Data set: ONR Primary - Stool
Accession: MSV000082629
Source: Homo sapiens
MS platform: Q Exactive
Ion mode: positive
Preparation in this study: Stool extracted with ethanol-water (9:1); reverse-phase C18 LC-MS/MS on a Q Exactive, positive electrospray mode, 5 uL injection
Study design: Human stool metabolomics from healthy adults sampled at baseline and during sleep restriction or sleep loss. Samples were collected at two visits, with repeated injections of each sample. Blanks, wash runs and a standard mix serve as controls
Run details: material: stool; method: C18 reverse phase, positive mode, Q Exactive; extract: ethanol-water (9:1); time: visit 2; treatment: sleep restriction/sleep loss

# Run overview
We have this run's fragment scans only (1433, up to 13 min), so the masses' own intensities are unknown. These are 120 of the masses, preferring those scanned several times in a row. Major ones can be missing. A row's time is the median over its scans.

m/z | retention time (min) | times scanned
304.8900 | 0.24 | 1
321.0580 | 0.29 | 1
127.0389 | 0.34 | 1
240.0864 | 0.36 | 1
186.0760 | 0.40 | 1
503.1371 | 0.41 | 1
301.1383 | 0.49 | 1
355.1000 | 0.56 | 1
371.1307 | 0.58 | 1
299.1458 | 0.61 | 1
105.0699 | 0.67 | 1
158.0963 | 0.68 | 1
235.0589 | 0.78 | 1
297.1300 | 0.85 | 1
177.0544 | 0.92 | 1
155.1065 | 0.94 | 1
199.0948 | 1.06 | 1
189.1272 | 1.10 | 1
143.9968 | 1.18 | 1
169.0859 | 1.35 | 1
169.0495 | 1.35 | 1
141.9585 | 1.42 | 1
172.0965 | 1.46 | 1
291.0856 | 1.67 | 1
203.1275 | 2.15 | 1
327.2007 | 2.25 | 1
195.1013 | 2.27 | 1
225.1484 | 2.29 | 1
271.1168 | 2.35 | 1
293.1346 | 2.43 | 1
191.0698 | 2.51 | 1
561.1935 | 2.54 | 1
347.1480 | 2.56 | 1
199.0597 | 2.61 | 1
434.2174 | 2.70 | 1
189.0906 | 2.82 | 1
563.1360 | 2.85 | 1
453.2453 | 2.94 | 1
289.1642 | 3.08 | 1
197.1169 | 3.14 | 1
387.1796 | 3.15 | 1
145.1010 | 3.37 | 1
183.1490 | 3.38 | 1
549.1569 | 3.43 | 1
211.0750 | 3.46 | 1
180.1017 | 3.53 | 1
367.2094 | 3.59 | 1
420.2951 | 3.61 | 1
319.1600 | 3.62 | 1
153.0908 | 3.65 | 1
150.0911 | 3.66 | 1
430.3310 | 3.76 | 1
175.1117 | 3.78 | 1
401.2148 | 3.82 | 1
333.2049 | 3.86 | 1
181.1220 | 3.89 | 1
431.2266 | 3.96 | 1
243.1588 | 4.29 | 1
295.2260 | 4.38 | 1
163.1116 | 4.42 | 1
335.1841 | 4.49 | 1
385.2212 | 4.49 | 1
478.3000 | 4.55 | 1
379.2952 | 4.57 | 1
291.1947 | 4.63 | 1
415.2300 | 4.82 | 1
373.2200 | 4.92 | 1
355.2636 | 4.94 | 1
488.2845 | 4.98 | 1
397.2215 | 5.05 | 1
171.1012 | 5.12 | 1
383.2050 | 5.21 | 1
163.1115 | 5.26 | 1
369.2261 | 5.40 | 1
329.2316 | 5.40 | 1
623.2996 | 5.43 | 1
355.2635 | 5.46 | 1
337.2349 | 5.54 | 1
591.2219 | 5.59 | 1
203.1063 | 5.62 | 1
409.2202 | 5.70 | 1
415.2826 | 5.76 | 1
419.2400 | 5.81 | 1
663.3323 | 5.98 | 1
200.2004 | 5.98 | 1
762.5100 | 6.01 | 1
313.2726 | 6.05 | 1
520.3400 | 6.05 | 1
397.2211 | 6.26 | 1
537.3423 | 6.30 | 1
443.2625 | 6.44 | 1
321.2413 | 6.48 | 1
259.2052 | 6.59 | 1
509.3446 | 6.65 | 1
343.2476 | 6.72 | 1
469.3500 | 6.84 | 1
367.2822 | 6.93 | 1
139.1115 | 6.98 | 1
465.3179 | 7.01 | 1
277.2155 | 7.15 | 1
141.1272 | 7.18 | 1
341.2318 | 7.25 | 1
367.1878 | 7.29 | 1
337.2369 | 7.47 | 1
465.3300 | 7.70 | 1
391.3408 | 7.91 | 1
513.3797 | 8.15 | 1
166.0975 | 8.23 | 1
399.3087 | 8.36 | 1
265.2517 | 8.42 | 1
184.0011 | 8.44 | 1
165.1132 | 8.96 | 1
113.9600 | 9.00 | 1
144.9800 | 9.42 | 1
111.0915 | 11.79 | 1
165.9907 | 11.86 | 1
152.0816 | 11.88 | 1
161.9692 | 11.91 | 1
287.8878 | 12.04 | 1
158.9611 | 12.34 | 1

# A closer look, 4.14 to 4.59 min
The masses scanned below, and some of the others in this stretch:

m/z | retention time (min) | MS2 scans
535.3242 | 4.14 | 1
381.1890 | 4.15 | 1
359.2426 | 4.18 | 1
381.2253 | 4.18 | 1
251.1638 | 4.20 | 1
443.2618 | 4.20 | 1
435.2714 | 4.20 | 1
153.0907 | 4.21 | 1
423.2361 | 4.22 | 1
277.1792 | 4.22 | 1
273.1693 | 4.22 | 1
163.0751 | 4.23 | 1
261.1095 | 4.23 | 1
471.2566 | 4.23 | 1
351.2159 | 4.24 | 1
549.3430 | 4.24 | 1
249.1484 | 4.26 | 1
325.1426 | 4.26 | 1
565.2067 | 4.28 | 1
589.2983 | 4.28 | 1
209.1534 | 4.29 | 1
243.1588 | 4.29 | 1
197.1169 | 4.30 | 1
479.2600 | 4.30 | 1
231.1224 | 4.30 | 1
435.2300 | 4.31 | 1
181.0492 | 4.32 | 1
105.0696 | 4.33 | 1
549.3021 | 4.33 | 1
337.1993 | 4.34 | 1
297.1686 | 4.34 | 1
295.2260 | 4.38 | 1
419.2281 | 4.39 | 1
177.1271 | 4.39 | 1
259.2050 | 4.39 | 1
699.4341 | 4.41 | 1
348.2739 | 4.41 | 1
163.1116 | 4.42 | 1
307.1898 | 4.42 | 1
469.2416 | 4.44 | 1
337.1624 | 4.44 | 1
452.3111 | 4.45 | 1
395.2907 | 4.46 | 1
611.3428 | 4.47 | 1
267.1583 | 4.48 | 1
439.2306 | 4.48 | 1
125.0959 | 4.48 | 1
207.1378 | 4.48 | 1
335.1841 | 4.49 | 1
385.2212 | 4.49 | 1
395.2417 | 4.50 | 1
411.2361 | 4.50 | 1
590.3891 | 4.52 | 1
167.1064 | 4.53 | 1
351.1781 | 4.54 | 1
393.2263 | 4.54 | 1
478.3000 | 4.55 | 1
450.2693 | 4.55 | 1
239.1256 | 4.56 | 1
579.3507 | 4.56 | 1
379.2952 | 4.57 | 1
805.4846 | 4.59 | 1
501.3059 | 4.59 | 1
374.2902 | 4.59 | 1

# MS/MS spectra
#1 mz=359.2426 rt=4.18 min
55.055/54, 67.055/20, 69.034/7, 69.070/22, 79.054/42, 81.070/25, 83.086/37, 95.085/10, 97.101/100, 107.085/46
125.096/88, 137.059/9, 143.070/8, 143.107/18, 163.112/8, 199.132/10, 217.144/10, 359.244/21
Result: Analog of Dibutyl nonanedioate (CCCCOC(=O)CCCCCCCC(=O)OCCCC); mass difference +58.0055, +C2H2O2. 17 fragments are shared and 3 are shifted. Likely C19H34O6, observed as [M+H]+. The scaffold is a hypothesis.
Peak assignments: 55.055 C4H7+; 67.055 C5H7+; 69.034 C4H5O+; 69.070 C5H9+; 79.054 C6H7+; 81.070 C6H9+; 83.086 C6H11+; 97.101 C7H13+; 107.085 C8H11+; 125.096 C8H13O+; 137.059 C8H9O2+; 143.070 C7H11O3+; 143.107 C8H15O2+; 359.244 C19H35O6+ precursor

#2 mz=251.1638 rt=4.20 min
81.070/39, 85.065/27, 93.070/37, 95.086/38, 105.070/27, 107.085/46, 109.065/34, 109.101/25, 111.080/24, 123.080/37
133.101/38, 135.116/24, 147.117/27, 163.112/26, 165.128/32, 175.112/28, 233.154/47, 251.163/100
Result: Ion C15H23O3+, likely [M+H]+ of C15H22O3; structure open. (p = 0.91).
Peak assignments: 81.070 C6H9+; 85.065 C5H9O+; 93.070 C7H9+; 95.086 C7H11+; 105.070 C8H9+; 107.085 C8H11+; 109.065 C7H9O+; 109.101 C8H13+; 111.080 C7H11O+; 123.080 C8H11O+; 133.101 C10H13+; 135.116 C10H15+; 147.117 C11H15+; 163.112 C11H15O+ (C4H8O2 lost); 165.128 C11H17O+ (C4H6O2 lost); 175.112 C12H15O+ (C3H8O2 lost); 233.154 C15H21O2+ (H2O lost); 251.163 C15H23O3+ precursor

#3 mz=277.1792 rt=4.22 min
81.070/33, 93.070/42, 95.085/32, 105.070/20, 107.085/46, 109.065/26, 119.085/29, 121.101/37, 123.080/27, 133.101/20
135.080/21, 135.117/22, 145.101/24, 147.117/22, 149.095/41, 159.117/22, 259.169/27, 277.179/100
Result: The ion is C17H25O3+. (p = 1.00).
Peak assignments: 81.070 C6H9+; 93.070 C7H9+; 95.085 C7H11+; 105.070 C8H9+; 107.085 C8H11+; 109.065 C7H9O+; 119.085 C9H11+; 121.101 C9H13+; 123.080 C8H11O+; 133.101 C10H13+; 135.080 C9H11O+; 135.117 C10H15+; 145.101 C11H13+; 147.117 C11H15+; 149.095 C10H13O+; 159.117 C12H15+; 259.169 C17H23O2+ (H2O lost); 277.179 C17H25O3+ precursor

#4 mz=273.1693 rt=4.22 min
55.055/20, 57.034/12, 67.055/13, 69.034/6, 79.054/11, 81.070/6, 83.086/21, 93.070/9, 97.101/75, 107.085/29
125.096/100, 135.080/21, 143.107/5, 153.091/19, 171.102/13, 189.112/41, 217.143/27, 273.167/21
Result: Ion C14H25O5+, likely [M+H]+ of C14H24O5; structure open. (p = 0.83).
Peak assignments: 55.055 C4H7+; 57.034 C3H5O+; 67.055 C5H7+; 69.034 C4H5O+; 79.054 C6H7+; 81.070 C6H9+; 83.086 C6H11+; 93.070 C7H9+; 97.101 C7H13+; 107.085 C8H11+; 125.096 C8H13O+; 135.080 C9H11O+; 143.107 C8H15O2+; 153.091 C9H13O2+; 171.102 C9H15O3+; 189.112 C9H17O4+ (C5H8O lost); 217.143 C11H21O4+ (C3H4O lost); 273.167 C14H25O5+ precursor

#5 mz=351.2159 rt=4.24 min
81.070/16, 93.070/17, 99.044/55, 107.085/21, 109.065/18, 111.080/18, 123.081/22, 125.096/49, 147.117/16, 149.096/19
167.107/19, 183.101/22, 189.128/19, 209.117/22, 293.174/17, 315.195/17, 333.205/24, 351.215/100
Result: The ion is C20H31O5+. (p = 1.00).
Peak assignments: 81.070 C6H9+; 93.070 C7H9+; 99.044 C5H7O2+; 107.085 C8H11+; 109.065 C7H9O+; 111.080 C7H11O+; 123.081 C8H11O+; 125.096 C8H13O+; 147.117 C11H15+; 149.096 C10H13O+; 167.107 C10H15O2+; 183.101 C10H15O3+; 189.128 C13H17O+; 209.117 C12H17O3+; 315.195 C20H27O3+ (2 H2O lost); 333.205 C20H29O4+ (H2O lost); 351.215 C20H31O5+ precursor

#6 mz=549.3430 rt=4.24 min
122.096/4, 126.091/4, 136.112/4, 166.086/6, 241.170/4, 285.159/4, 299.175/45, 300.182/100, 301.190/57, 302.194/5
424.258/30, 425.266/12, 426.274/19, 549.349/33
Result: Ion C32H45N4O4+, likely [M+H]+ of C32H44N4O4; structure open. (p = 0.93). Likely class: Tetrapyrroles and derivatives.
Peak assignments: 122.096 C8H12N+; 126.091 C7H12NO+; 136.112 C9H14N+; 166.086 C9H12NO2+; 241.170 C16H21N2+; 285.159 C17H21N2O2+; 299.175 C18H23N2O2+; 300.182 C18H24N2O2+•; 424.258 C25H34N3O3+; 425.266 C25H35N3O3+•; 426.274 C25H36N3O3+; 549.349 C32H45N4O4+ precursor

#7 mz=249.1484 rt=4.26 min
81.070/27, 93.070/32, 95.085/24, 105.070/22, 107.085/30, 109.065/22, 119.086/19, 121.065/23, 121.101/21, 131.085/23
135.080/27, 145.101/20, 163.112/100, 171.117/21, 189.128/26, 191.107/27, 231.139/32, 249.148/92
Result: The ion is C15H21O3+. (p = 1.00).
Peak assignments: 81.070 C6H9+; 93.070 C7H9+; 95.085 C7H11+; 105.070 C8H9+; 107.085 C8H11+; 109.065 C7H9O+; 119.086 C9H11+; 121.065 C8H9O+; 121.101 C9H13+; 131.085 C10H11+; 135.080 C9H11O+; 145.101 C11H13+; 163.112 C11H15O+ (C4H6O2 lost); 171.117 C13H15+ (C2H6O3 lost); 189.128 C13H17O+ (C2H4O2 lost); 191.107 C12H15O2+ (C3H6O lost); 231.139 C15H19O2+ (H2O lost); 249.148 C15H21O3+ precursor

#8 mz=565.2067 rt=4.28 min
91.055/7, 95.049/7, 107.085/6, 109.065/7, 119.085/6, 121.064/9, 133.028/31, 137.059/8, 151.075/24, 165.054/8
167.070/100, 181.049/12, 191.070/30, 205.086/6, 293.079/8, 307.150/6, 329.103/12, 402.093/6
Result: The ion is C31H33O10+. (p = 0.93).
Peak assignments: 91.055 C7H7+; 95.049 C6H7O+; 107.085 C8H11+; 109.065 C7H9O+; 119.085 C9H11+; 121.064 C8H9O+; 133.028 C8H5O2+; 137.059 C8H9O2+; 151.075 C9H11O2+; 165.054 C9H9O3+; 167.070 C9H11O3+; 181.049 C9H9O4+; 191.070 C11H11O3+; 205.086 C12H13O3+

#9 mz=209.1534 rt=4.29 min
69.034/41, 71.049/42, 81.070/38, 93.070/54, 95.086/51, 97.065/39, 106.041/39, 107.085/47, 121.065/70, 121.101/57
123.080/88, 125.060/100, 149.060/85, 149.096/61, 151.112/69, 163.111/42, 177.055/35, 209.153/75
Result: Ion C13H21O2+, likely [M+H]+ of C13H20O2; structure open. (p = 0.90).
Peak assignments: 69.034 C4H5O+; 71.049 C4H7O+; 81.070 C6H9+; 93.070 C7H9+; 95.086 C7H11+; 97.065 C6H9O+; 106.041 C7H6O+•; 107.085 C8H11+; 121.065 C8H9O+ (C5H12O lost); 121.101 C9H13+ (C4H8O2 lost); 123.080 C8H11O+ (C5H10O lost); 125.060 C7H9O2+ (C6H12 lost); 149.096 C10H13O+ (C3H8O lost); 151.112 C10H15O+ (C3H6O lost); 163.111 C11H15O+ (C2H6O lost); 209.153 C13H21O2+ precursor

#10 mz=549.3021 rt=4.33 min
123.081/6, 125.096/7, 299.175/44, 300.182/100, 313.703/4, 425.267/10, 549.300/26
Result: Low-mass fragments fit 125.096 C8H13O+, 123.081 C8H11O+. Formula candidates: C26H49N2O6S2+, score 0.17. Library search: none.

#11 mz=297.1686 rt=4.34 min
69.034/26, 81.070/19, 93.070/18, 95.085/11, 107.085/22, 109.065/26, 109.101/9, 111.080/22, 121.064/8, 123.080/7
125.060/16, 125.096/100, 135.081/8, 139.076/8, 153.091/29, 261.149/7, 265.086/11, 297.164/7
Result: The ion is C16H25O5+. This ion alone may not settle the call. (p = 0.91).
Peak assignments: 69.034 C4H5O+; 81.070 C6H9+; 93.070 C7H9+; 95.085 C7H11+; 107.085 C8H11+; 109.065 C7H9O+; 109.101 C8H13+; 111.080 C7H11O+; 121.064 C8H9O+; 123.080 C8H11O+; 125.060 C7H9O2+; 125.096 C8H13O+; 135.081 C9H11O+; 139.076 C8H11O2+; 153.091 C9H13O2+; 261.149 C16H21O3+ (2 H2O lost)

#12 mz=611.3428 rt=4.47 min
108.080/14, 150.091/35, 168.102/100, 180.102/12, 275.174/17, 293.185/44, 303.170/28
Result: Ion formula probably C33H47N4O7+. (p = 0.85). Likely class: Tetrapyrroles and derivatives.
Peak assignments: 108.080 C7H10N+; 150.091 C9H12NO+; 168.102 C9H14NO2+; 180.102 C10H14NO2+; 293.185 C16H25N2O3+; 303.170 C17H23N2O3+

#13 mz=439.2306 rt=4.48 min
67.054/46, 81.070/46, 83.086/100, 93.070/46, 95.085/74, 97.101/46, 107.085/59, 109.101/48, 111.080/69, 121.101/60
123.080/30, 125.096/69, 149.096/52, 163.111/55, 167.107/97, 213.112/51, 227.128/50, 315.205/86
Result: Low-mass fragments fit 167.107 C10H15O2+, 163.111 C11H15O+, 149.096 C10H13O+, 125.096 C8H13O+, 123.080 C8H11O+, 121.101 C9H13+, 111.080 C7H11O+, 109.101 C8H13+, 107.085 C8H11+, 97.101 C7H13+, 95.085 C7H11+, 93.070 C7H9+, 83.086 C6H11+, 81.070 C6H9+, 67.054 C5H7+. No formula scored well. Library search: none.

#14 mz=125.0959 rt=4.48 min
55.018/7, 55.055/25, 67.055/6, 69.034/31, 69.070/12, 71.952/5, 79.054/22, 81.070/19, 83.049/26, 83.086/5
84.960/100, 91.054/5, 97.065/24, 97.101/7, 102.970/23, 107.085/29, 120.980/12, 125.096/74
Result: Ion C8H13O+, likely [M+H]+ of C8H12O; structure open. (p = 0.75).
Peak assignments: 55.018 C3H3O+ (C5H10 lost); 55.055 C4H7+ (C4H6O lost); 67.055 C5H7+ (C3H6O lost); 69.034 C4H5O+ (C4H8 lost); 69.070 C5H9+ (C3H4O lost); 79.054 C6H7+ (C2H6O lost); 81.070 C6H9+ (C2H4O lost); 83.049 C5H7O+ (C3H6 lost); 83.086 C6H11+ (C2H2O lost); 91.054 C7H7+; 97.065 C6H9O+ (C2H4 lost); 97.101 C7H13+ (CO lost); 107.085 C8H11+ (H2O lost); 125.096 C8H13O+ precursor
Ranked candidates for C8H12O [M+H]+: 3,5-Dimethyl-2-cyclohexen-1-one, CC1=CC(=O)CC(C)C1 (0.07); 3,4-dimethylcyclohex-2-en-1-one, CC1=CC(=O)CCC1C (0.06); 2,5-dimethylcyclohex-2-en-1-one, CC1=CCC(C)CC1=O (0.05); other (0.82)

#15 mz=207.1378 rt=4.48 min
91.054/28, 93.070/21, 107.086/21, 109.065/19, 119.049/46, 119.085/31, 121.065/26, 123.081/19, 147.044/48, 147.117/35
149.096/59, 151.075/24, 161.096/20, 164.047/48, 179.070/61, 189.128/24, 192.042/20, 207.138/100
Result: The ion is C13H19O2+. (p = 0.99).
Peak assignments: 91.054 C7H7+; 93.070 C7H9+; 107.086 C8H11+; 109.065 C7H9O+ (C6H10O lost); 119.049 C8H7O+ (C5H12O lost); 119.085 C9H11+ (C4H8O2 lost); 121.065 C8H9O+ (C5H10O lost); 123.081 C8H11O+ (C5H8O lost); 147.117 C11H15+ (C2H4O2 lost); 149.096 C10H13O+ (C3H6O lost); 151.075 C9H11O2+ (C4H8 lost); 161.096 C11H13O+ (C2H6O lost); 189.128 C13H17O+ (H2O lost); 207.138 C13H19O2+ precursor

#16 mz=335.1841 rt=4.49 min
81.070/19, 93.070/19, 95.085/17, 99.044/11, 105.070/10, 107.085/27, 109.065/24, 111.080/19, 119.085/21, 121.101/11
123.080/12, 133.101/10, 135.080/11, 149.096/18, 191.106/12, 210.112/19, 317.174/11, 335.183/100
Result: The ion is best explained as C19H27O5+.
Peak assignments: 81.070 C6H9+; 93.070 C7H9+; 95.085 C7H11+; 99.044 C5H7O2+; 105.070 C8H9+; 107.085 C8H11+; 109.065 C7H9O+; 111.080 C7H11O+; 119.085 C9H11+; 121.101 C9H13+; 123.080 C8H11O+; 133.101 C10H13+; 135.080 C9H11O+; 149.096 C10H13O+; 191.106 C12H15O2+; 317.174 C19H25O4+ (H2O lost); 335.183 C19H27O5+ precursor

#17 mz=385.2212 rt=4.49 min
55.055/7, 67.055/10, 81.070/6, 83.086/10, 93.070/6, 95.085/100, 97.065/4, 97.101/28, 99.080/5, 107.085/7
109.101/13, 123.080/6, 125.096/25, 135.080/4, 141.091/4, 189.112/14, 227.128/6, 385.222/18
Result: Ion formula probably C20H33O7+. A better scan would help confirm this. (p = 0.84).
Peak assignments: 55.055 C4H7+; 67.055 C5H7+; 81.070 C6H9+; 83.086 C6H11+; 93.070 C7H9+; 95.085 C7H11+; 97.065 C6H9O+; 97.101 C7H13+; 99.080 C6H11O+; 107.085 C8H11+; 109.101 C8H13+; 123.080 C8H11O+; 125.096 C8H13O+; 135.080 C9H11O+; 141.091 C8H13O2+; 189.112 C9H17O4+; 227.128 C12H19O4+; 385.222 C20H33O7+ precursor

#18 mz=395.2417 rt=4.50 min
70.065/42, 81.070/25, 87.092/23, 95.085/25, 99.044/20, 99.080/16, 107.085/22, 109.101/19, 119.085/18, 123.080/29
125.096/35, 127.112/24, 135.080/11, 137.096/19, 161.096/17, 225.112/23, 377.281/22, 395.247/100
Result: Low-mass fragments fit 137.096 C9H13O+, 135.080 C9H11O+, 127.112 C8H15O+, 125.096 C8H13O+, 123.080 C8H11O+, 119.085 C9H11+, 109.101 C8H13+, 107.085 C8H11+, 99.080 C6H11O+, 99.044 C5H7O2+, 95.085 C7H11+, 87.092 C4H11N2+, 81.070 C6H9+, 70.065 C4H8N+. Often a marker: 70.065 (proline immonium); isomers are possible. No formula scored well. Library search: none.

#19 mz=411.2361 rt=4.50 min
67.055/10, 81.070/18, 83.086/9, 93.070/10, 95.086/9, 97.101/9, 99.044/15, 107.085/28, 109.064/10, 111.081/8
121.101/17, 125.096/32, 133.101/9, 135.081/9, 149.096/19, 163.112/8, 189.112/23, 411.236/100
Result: Ion formula probably C22H35O7+. This ion alone may not settle the call. (p = 0.85).
Peak assignments: 67.055 C5H7+; 81.070 C6H9+; 83.086 C6H11+; 93.070 C7H9+; 95.086 C7H11+; 97.101 C7H13+; 99.044 C5H7O2+; 107.085 C8H11+; 109.064 C7H9O+; 111.081 C7H11O+; 121.101 C9H13+; 125.096 C8H13O+; 133.101 C10H13+; 135.081 C9H11O+; 149.096 C10H13O+; 163.112 C11H15O+; 189.112 C9H17O4+; 411.236 C22H35O7+ precursor

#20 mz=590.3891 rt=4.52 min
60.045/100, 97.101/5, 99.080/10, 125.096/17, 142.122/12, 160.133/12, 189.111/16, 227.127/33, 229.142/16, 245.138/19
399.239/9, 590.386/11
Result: Low-mass fragments fit 160.133 C8H18NO2+, 142.122 C8H16NO+, 125.096 C8H13O+, 99.080 C6H11O+, 60.045 C2H6NO+. No formula scored well. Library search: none.

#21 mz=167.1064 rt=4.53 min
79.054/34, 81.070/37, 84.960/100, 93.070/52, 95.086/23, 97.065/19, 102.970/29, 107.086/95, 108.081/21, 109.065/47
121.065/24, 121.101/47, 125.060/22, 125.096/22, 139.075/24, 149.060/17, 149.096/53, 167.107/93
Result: The ion is C10H15O2+. (p = 1.00).
Peak assignments: 79.054 C6H7+ (C4H8O2 lost); 81.070 C6H9+ (C4H6O2 lost); 93.070 C7H9+ (C3H6O2 lost); 95.086 C7H11+ (C3H4O2 lost); 97.065 C6H9O+ (C4H6O lost); 107.086 C8H11+ (C2H4O2 lost); 109.065 C7H9O+ (C3H6O lost); 121.065 C8H9O+ (C2H6O lost); 121.101 C9H13+ (CH2O2 lost); 125.060 C7H9O2+ (C3H6 lost); 125.096 C8H13O+ (C2H2O lost); 139.075 C8H11O2+ (C2H4 lost); 149.096 C10H13O+ (H2O lost); 167.107 C10H15O2+ precursor

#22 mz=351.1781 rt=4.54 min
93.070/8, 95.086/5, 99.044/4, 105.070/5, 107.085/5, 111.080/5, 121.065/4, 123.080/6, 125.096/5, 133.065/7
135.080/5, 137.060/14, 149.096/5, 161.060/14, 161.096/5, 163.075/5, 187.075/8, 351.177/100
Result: Ion formula probably C17H28NaO6+. This ion alone may not settle the call. (p = 0.58).
Peak assignments: 93.070 C7H9+; 95.086 C7H11+; 99.044 C5H7O2+; 105.070 C8H9+; 107.085 C8H11+; 111.080 C7H11O+; 121.065 C8H9O+; 123.080 C8H11O+; 125.096 C8H13O+; 133.065 C9H9O+; 135.080 C9H11O+; 137.060 C8H9O2+; 149.096 C10H13O+; 161.060 C10H9O2+; 161.096 C11H13O+; 163.075 C10H11O2+; 187.075 C12H11O2+; 351.177 C17H28NaO6+ precursor

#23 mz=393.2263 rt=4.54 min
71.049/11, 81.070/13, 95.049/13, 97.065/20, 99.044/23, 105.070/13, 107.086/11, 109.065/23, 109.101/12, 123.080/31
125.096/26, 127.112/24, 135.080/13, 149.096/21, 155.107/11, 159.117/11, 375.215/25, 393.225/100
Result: [M+H]+ of C22H32O6; best candidate, uncertain: Akaeolide, CCCC1C(=O)C2CCC3(C)CC(C)C(O3)C(O)C=C(C)C(=O)CC1OC2=O. A better scan would help confirm this. (p = 0.59).
Peak assignments: 71.049 C4H7O+; 81.070 C6H9+; 95.049 C6H7O+; 97.065 C6H9O+; 99.044 C5H7O2+; 105.070 C8H9+; 107.086 C8H11+; 109.065 C7H9O+; 109.101 C8H13+; 123.080 C8H11O+; 125.096 C8H13O+; 127.112 C8H15O+; 135.080 C9H11O+; 149.096 C10H13O+; 155.107 C9H15O2+; 159.117 C12H15+; 393.225 C22H33O6+ precursor
Ranked candidates for C22H32O6 [M+H]+: Akaeolide, CCCC1C(=O)C2CCC3(C)CC(C)C(O3)C(O)C=C(C)C(=O)CC1OC2=O (0.59); other (0.41)

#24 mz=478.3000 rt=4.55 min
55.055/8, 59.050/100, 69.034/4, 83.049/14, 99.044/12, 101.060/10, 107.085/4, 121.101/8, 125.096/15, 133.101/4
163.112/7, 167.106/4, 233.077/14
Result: Ion C23H44NO9+, likely [M+NH4]+ of C23H40O9; structure open. (p = 0.85).
Peak assignments: 55.055 C4H7+; 59.050 C3H7O+; 69.034 C4H5O+; 83.049 C5H7O+; 99.044 C5H7O2+; 101.060 C5H9O2+; 107.085 C8H11+; 121.101 C9H13+; 125.096 C8H13O+; 133.101 C10H13+; 163.112 C11H15O+; 167.106 C10H15O2+

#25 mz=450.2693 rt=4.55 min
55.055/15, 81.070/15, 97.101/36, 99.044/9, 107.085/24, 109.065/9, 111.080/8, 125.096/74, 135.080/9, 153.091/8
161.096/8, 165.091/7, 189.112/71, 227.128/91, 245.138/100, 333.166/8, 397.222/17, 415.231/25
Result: Ion formula probably C21H40NO9+.
Peak assignments: 55.055 C4H7+; 81.070 C6H9+; 97.101 C7H13+; 99.044 C5H7O2+; 107.085 C8H11+; 109.065 C7H9O+; 111.080 C7H11O+; 125.096 C8H13O+; 135.080 C9H11O+; 153.091 C9H13O2+; 161.096 C11H13O+; 165.091 C10H13O2+; 189.112 C9H17O4+; 227.128 C12H19O4+; 245.138 C12H21O5+; 397.222 C21H33O7+ (2 H2O + NH3 lost); 415.231 C21H35O8+ (H2O + NH3 lost)

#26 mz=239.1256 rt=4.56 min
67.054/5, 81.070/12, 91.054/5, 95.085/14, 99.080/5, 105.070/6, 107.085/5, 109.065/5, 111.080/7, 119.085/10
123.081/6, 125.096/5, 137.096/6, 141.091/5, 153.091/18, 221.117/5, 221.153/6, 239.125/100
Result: Ion formula probably C11H20NaO4+. The call may need more than this one scan. (p = 0.64).
Peak assignments: 67.054 C5H7+; 81.070 C6H9+; 91.054 C7H7+; 95.085 C7H11+; 99.080 C6H11O+; 105.070 C8H9+; 107.085 C8H11+; 109.065 C7H9O+; 111.080 C7H11O+; 119.085 C9H11+; 123.081 C8H11O+; 125.096 C8H13O+; 137.096 C9H13O+; 141.091 C8H13O2+ (C3H7NaO2 lost); 153.091 C9H13O2+; 239.125 C11H20NaO4+ precursor

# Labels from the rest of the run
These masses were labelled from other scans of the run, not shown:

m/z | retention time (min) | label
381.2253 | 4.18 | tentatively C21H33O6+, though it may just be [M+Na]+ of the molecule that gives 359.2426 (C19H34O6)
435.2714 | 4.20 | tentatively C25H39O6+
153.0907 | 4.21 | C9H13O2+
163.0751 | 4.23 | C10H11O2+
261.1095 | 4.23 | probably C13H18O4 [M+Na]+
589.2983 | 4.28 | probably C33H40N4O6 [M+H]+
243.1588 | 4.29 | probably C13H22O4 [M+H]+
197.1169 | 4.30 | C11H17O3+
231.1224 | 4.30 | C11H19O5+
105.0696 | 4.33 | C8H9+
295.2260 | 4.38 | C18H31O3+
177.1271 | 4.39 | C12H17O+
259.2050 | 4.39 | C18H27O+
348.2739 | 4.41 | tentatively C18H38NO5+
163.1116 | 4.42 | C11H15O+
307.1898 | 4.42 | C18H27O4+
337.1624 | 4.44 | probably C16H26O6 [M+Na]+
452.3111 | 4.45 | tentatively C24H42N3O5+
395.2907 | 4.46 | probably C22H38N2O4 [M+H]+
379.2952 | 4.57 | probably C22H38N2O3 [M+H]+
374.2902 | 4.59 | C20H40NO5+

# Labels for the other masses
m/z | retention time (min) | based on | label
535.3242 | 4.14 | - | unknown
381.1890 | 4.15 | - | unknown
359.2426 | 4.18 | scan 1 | probably C19H34O6 [M+H]+
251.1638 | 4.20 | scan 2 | probably C15H22O3 [M+H]+
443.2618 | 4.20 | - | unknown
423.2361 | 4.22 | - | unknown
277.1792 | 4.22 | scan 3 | C17H25O3+
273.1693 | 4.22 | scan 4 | probably C14H24O5 [M+H]+
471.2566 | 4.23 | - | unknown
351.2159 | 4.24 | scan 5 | C20H31O5+
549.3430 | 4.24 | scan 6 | probably C32H44N4O4 [M+H]+
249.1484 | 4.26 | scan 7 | C15H21O3+
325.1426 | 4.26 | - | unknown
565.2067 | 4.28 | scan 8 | C31H33O10+
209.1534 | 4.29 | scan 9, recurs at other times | probably C13H20O2 [M+H]+ (perhaps background, or a peak's tail)
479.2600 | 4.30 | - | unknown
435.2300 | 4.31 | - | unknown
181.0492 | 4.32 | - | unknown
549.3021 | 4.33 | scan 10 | unknown
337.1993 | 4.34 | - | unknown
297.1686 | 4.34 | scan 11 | probably C16H25O5+
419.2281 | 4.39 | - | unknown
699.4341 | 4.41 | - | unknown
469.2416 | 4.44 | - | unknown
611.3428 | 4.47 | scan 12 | tentatively C33H47N4O7+
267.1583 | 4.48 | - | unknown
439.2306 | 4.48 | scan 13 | unknown
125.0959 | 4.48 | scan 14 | probably C8H12O [M+H]+
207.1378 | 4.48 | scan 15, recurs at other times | C13H19O2+ (perhaps background, or a peak's tail)
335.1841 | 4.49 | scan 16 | C19H27O5+
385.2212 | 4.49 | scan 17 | tentatively C20H33O7+
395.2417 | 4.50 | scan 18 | unknown
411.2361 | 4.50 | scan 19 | tentatively C22H35O7+
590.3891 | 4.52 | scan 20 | unknown
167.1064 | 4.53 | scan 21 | C10H15O2+
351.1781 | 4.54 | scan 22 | tentatively C17H28NaO6+
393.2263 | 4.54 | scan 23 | tentatively Akaeolide, C22H32O6 [M+H]+
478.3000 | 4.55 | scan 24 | probably C23H40O9 [M+NH4]+
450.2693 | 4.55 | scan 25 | tentatively C21H40NO9+
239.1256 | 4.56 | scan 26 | tentatively C11H20NaO4+
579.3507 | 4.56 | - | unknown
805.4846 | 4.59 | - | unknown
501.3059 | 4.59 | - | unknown